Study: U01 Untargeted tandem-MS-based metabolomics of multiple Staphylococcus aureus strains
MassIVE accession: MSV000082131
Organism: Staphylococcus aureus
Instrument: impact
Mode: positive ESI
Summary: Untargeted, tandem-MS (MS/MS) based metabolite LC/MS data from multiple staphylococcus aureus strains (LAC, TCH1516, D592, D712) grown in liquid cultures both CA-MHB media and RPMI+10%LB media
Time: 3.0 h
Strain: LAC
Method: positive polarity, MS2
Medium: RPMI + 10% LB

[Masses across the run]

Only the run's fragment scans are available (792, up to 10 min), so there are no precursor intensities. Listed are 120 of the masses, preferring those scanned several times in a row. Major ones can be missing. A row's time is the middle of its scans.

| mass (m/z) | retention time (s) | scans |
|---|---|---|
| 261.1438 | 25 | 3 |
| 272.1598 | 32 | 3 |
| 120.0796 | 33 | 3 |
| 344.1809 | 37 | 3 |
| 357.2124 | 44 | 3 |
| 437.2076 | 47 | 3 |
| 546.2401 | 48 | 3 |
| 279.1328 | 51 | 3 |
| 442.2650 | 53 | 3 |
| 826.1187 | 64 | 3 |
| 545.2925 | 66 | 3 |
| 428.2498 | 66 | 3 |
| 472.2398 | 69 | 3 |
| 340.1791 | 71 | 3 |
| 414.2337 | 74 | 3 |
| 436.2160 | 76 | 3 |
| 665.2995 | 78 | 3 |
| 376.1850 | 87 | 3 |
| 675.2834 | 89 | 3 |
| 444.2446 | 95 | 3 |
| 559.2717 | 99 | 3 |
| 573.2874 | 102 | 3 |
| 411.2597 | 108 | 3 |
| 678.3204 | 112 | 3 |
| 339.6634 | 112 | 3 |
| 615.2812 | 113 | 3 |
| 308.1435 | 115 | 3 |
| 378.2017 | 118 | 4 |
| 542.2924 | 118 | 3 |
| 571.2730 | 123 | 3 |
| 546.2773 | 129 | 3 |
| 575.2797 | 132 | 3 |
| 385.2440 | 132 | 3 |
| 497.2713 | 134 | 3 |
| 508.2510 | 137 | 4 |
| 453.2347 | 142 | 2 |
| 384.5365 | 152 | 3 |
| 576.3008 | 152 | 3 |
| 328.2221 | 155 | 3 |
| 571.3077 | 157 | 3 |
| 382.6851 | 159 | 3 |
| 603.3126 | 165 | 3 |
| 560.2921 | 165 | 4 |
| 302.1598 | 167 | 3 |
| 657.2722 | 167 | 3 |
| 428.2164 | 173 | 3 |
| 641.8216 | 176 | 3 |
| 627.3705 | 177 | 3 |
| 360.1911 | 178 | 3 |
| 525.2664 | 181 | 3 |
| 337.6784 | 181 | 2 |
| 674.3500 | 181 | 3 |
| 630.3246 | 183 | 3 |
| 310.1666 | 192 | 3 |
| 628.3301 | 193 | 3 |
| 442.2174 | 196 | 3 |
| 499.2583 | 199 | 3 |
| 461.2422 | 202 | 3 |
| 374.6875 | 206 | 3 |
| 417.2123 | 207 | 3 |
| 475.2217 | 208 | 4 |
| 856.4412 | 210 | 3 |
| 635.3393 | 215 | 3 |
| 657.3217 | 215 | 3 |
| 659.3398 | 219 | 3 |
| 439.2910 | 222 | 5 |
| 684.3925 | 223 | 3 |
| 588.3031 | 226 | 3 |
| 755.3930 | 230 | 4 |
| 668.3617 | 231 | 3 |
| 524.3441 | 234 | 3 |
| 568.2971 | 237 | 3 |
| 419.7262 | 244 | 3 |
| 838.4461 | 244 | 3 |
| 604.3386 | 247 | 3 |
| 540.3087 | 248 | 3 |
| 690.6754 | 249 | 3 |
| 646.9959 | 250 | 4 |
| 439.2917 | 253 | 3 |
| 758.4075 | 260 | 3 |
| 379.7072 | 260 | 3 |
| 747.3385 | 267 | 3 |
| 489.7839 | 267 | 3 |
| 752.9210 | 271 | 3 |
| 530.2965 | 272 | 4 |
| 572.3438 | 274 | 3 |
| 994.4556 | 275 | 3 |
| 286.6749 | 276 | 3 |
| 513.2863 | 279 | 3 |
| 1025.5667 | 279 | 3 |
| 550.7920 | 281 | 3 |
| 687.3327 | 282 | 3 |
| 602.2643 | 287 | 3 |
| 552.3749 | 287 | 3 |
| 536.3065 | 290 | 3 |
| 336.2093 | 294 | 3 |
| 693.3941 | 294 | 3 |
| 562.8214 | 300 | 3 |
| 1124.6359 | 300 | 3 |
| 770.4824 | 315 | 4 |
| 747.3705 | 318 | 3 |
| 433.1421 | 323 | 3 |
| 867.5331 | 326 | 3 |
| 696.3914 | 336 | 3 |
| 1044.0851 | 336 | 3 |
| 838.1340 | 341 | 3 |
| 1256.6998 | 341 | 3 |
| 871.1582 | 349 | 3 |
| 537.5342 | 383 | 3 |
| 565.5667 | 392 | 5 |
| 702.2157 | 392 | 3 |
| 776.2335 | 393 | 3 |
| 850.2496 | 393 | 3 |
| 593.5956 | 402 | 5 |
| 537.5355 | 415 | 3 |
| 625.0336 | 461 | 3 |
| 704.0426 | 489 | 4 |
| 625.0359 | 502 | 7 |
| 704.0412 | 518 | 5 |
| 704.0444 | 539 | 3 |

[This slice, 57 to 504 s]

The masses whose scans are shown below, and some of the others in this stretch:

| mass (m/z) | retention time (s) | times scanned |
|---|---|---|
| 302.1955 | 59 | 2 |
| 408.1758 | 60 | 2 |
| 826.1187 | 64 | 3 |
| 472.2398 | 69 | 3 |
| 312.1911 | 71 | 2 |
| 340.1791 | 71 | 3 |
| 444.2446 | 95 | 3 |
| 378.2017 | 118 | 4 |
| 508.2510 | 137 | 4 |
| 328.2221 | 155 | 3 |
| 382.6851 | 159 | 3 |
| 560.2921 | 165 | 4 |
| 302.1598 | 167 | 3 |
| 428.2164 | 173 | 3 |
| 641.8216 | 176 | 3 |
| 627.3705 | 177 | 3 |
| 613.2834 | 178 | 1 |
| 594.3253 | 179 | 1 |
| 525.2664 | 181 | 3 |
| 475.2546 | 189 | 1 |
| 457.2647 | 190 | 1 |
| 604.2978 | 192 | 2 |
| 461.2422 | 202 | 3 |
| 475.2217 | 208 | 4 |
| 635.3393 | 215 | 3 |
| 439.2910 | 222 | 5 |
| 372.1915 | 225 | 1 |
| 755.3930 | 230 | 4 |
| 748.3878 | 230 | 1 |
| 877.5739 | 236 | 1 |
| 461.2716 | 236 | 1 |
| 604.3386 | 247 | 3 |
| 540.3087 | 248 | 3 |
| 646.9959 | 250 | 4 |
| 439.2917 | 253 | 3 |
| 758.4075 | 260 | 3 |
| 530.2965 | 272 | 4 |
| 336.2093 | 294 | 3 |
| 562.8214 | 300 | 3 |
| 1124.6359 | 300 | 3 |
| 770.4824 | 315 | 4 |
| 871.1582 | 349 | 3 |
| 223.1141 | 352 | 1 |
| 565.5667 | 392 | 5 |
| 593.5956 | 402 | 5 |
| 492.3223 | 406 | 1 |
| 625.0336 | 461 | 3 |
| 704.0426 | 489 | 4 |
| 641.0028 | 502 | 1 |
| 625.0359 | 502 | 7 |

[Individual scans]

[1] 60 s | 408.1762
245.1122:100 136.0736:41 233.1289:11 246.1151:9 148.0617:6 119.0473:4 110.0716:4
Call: [M+H]+ of C19H25N3O7; probably Tyr-Pro-Glu, NC(Cc1ccc(O)cc1)C(=O)N1CCCC1C(=O)NC(CCC(=O)O)C(=O)O or a near isomer. Confidence 0.76.

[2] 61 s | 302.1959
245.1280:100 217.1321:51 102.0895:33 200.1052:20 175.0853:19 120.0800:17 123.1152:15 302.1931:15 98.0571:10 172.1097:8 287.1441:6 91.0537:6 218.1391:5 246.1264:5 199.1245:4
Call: Ion formula C15H28NO5+; adduct and structure open. A better scan would help confirm this.

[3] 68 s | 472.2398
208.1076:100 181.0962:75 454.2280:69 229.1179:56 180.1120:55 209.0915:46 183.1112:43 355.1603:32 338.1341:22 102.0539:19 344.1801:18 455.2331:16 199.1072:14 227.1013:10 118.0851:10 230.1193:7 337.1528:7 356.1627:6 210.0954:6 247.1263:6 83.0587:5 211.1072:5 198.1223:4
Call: Neutral losses: H2O to 454.2280. Likely formula C20H33N5O8 ([M+H]+, ion C20H34N5O8+). Confidence 0.70.
Ranked candidates for C20H33N5O8 [M+H]+:
- CC(C)C(NC(=O)C(CCC(=O)O)NC(=O)C1CCCN1C(=O)C(N)CCC(N)=O)C(=O)O (in silico) 13%
- CC(C)C(NC(=O)C(CCC(=O)O)NC(=O)C(CCC(N)=O)NC(=O)C1CCCN1)C(=O)O (in silico) 3%
- something else 84%

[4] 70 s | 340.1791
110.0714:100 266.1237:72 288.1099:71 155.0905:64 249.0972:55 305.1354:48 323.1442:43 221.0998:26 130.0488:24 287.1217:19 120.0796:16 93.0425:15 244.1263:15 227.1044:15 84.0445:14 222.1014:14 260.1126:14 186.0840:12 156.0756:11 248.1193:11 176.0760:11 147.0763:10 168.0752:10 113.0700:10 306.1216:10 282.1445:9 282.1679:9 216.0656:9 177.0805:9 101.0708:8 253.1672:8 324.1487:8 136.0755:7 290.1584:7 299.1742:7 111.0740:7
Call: Likely metal adduct ion. Confidence 0.62.

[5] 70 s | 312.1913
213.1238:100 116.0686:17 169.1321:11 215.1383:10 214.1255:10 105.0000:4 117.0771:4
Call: [M+H]+ of C15H25N3O4; a weak lead is Val-pro-pro, CC(C)C(N)C(=O)N1CCCC1C(=O)N1CCCC1C(=O)O or something close to it. A better scan would help confirm this. Confidence 0.68.

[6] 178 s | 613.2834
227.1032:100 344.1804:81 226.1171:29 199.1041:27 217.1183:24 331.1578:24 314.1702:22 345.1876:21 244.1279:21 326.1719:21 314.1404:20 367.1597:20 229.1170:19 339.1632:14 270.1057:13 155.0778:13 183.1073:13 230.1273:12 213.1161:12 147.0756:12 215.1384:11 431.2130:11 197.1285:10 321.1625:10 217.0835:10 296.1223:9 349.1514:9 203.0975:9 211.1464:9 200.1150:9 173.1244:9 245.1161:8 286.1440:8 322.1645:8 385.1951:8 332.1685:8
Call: Likely formula C26H40N6O11 ([M+H]+, ion C26H41N6O11+). Confidence 0.81. Class: Polypeptides. A better scan would help confirm this.
Ranked candidates for C26H40N6O11 [M+H]+:
- CC(NC(=O)C1CCC(=O)N1)C(=O)NC(CO)C(=O)N1CCCC1C(=O)NC(CCC(=O)O)C(=O)NC(C(=O)O)C(C)C (in silico) 11%
- something else 89%

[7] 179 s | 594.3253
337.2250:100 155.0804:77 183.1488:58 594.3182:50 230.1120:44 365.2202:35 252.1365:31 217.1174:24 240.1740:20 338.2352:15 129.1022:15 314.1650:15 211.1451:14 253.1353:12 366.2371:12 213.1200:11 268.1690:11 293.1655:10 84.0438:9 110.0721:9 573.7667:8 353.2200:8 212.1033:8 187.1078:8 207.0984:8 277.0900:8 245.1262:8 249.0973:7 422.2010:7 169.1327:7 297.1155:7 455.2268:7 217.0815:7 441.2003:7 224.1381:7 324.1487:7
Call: [M+H]+ of C27H43N7O8; a weak lead is CCC(C)C(NC(=O)C1CCCN1C(=O)CNC(=O)C1CCCN1)C(=O)N1CCCC1C(=O)NC(CC(N)=O)C(=O)O or something close to it. Confidence 0.51.
Ranked candidates for C27H43N7O8 [M+H]+:
- CCC(C)C(NC(=O)C1CCCN1C(=O)CNC(=O)C1CCCN1)C(=O)N1CCCC1C(=O)NC(CC(N)=O)C(=O)O 43%
- something else 57%

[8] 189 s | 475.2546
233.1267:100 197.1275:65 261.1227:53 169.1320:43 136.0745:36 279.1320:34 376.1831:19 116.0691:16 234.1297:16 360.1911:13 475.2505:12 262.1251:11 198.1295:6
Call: Likely formula C24H34N4O6 ([M+H]+, ion C24H35N4O6+). Confidence 0.97. Class: Polypeptides.
Ranked candidates for C24H34N4O6 [M+H]+:
- CC(C)C(N)C(=O)N1CCCC1C(=O)NC(Cc1ccc(O)cc1)C(=O)N1CCCC1C(=O)O (in silico) 23%
- something else 77%

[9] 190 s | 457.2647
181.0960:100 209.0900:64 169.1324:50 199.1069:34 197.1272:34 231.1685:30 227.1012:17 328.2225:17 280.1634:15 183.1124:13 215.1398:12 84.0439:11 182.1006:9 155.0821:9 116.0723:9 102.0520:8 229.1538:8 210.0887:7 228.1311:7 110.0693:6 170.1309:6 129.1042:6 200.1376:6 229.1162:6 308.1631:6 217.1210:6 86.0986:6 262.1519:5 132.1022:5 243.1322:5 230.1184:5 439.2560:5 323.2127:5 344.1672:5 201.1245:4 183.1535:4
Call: Likely formula C21H36N4O7 ([M+H]+, ion C21H37N4O7+). Confidence 0.98. Class: Polypeptides.
Ranked candidates for C21H36N4O7 [M+H]+:
- CC(C)CC(NC(=O)C(NC(=O)C1CCCN1C(=O)C(N)CCC(=O)O)C(C)C)C(=O)O (in silico) 7%
- CCC(C)C(NC(=O)C(NC(=O)C1CCCN1C(=O)C(N)CCC(=O)O)C(C)C)C(=O)O (in silico) 4%
- something else 89%

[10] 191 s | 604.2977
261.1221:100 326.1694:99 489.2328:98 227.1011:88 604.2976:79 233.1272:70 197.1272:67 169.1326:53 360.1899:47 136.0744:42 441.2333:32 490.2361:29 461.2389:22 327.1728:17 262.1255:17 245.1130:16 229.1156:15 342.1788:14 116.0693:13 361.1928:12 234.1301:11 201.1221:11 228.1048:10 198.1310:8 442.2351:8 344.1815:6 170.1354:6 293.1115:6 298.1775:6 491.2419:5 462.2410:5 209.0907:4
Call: [M+H]+ of C29H41N5O9; probably beta-casochemotide-1, CC(C)C(NC(=O)C1CCCN1C(=O)C(N)Cc1ccc(O)cc1)C(=O)NC(CCC(=O)O)C(=O)N1CCCC1C(=O)O or a near isomer. Confidence 0.74. Class: Polypeptides.

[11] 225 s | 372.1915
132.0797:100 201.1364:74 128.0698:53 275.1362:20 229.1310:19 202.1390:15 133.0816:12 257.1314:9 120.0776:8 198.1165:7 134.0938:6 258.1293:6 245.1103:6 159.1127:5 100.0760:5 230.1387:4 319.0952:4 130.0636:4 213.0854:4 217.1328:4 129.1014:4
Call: Likely formula C20H25N3O4 ([M+H]+, ion C20H26N3O4+). Confidence 0.92. Class: Carboxylic acids and derivatives.

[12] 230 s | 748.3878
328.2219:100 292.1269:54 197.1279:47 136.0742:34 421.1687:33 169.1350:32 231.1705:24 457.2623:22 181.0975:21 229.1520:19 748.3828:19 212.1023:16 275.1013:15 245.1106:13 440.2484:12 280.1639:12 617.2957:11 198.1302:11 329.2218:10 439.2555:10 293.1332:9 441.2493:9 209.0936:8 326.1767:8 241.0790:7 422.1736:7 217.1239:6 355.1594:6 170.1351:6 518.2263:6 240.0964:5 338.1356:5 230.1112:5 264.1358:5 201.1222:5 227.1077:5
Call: Likely formula C35H53N7O11 ([M+H]+, ion C35H54N7O11+). Confidence 0.94. Class: Carboxylic acids and derivatives.
Ranked candidates for C35H53N7O11 [M+H]+:
- CC(C)CC(NC(=O)C(NC(=O)C1CCCN1C(=O)C(CCC(=O)O)NC(=O)C(CCC(N)=O)NC(=O)C(N)Cc1ccc(O)cc1)C(C)C)C(=O)O 51%
- something else 49%

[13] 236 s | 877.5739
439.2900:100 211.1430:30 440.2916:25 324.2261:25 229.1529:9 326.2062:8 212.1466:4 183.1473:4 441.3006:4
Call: Ion formula C44H77N8O10+; adduct and structure open. Confidence 0.92. Class: Polypeptides.

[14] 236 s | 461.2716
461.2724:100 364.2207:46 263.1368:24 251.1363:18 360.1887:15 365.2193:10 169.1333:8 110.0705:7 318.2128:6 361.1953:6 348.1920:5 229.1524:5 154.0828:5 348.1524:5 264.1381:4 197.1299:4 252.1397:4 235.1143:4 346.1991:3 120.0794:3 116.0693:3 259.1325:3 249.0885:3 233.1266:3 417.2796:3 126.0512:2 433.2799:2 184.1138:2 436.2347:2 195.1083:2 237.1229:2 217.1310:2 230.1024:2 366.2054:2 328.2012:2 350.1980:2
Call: Likely formula C22H38N4O5 ([M+Na]+, ion C22H38N4NaO5+). Confidence 0.93. Class: Polypeptides. This ion alone may not settle the call.

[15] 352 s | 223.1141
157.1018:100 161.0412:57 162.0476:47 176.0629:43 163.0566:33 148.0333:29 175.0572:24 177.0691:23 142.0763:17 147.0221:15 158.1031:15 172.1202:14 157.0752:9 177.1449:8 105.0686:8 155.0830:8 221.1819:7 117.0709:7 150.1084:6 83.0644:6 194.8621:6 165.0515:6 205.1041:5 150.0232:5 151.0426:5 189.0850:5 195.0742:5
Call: Best ion formula, uncertain: C13H19OS+. This spectrum alone may not be enough to confirm it.

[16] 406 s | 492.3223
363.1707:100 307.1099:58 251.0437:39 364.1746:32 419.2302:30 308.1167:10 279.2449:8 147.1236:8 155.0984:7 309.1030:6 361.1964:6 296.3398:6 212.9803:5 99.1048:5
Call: Ion formula C28H47NO4P+; adduct and structure open. This ion alone may not settle the call. Confidence 0.93.

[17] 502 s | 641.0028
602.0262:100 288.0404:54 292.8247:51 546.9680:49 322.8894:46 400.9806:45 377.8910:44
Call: Likely inorganic or metal-containing ion. Confidence 0.65.

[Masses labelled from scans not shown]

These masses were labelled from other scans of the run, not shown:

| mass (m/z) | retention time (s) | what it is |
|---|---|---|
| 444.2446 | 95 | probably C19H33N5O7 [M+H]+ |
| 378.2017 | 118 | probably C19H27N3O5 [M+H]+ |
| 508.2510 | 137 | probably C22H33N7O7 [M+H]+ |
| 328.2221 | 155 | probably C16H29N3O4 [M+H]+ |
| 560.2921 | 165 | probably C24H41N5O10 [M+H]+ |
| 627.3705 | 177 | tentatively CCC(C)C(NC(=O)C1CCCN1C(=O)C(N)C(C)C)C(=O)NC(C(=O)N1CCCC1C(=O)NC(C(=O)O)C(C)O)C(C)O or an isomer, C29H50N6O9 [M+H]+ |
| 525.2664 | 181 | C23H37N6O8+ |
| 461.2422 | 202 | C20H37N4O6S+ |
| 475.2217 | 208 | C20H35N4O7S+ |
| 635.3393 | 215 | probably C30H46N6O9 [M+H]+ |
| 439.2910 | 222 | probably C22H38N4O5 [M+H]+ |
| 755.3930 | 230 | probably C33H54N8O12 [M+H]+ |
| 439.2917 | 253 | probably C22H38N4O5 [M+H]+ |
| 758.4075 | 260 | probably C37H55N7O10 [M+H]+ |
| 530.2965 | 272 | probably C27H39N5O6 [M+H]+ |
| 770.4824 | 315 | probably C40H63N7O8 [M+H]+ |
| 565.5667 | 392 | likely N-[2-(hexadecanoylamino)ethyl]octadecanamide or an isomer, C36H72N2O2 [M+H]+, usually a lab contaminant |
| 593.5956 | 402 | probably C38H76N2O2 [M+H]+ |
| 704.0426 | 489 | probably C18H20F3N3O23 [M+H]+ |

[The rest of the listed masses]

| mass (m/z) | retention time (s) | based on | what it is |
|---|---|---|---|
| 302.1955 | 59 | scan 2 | probably C15H28NO5+ |
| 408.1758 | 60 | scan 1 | likely Tyr-Pro-Glu or an isomer, C19H25N3O7 [M+H]+ |
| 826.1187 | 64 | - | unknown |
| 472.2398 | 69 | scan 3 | probably C20H33N5O8 [M+H]+ |
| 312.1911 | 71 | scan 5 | tentatively Val-pro-pro or an isomer, C15H25N3O4 [M+H]+ |
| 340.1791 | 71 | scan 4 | probably a metal adduct ion |
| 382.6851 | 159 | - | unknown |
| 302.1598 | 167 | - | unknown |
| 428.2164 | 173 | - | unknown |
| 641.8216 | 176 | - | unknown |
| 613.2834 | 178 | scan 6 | probably C26H40N6O11 [M+H]+ |
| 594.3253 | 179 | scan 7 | tentatively CCC(C)C(NC(=O)C1CCCN1C(=O)CNC(=O)C1CCCN1)C(=O)N1CCCC1C(=O)NC(CC(N)=O)C(=O)O or an isomer, C27H43N7O8 [M+H]+ |
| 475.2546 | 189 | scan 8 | probably C24H34N4O6 [M+H]+ |
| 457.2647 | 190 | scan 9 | probably C21H36N4O7 [M+H]+ |
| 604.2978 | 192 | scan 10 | likely beta-casochemotide-1 or an isomer, C29H41N5O9 [M+H]+ |
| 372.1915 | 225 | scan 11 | probably C20H25N3O4 [M+H]+ |
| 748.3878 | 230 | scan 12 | probably C35H53N7O11 [M+H]+ |
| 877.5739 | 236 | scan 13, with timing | probably [2M+H]+ of the molecule that gives 461.2716 (C22H38N4O5) |
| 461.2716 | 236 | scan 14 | probably C22H38N4O5 [M+Na]+ |
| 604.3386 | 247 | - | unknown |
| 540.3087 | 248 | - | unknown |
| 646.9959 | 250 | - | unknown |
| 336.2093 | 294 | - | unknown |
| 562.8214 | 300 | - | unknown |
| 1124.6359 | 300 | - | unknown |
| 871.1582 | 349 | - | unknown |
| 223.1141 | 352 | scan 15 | tentatively C13H19OS+ |
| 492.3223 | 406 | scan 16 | probably C28H47NO4P+ |
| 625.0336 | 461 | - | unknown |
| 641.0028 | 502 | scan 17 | probably an inorganic or metal-containing ion |
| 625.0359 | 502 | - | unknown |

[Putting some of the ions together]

- At 236 s, 2 masses probably come from one molecule, C22H38N4O5: 461.2716 [M+Na]+ and 877.5739 [2M+H]+.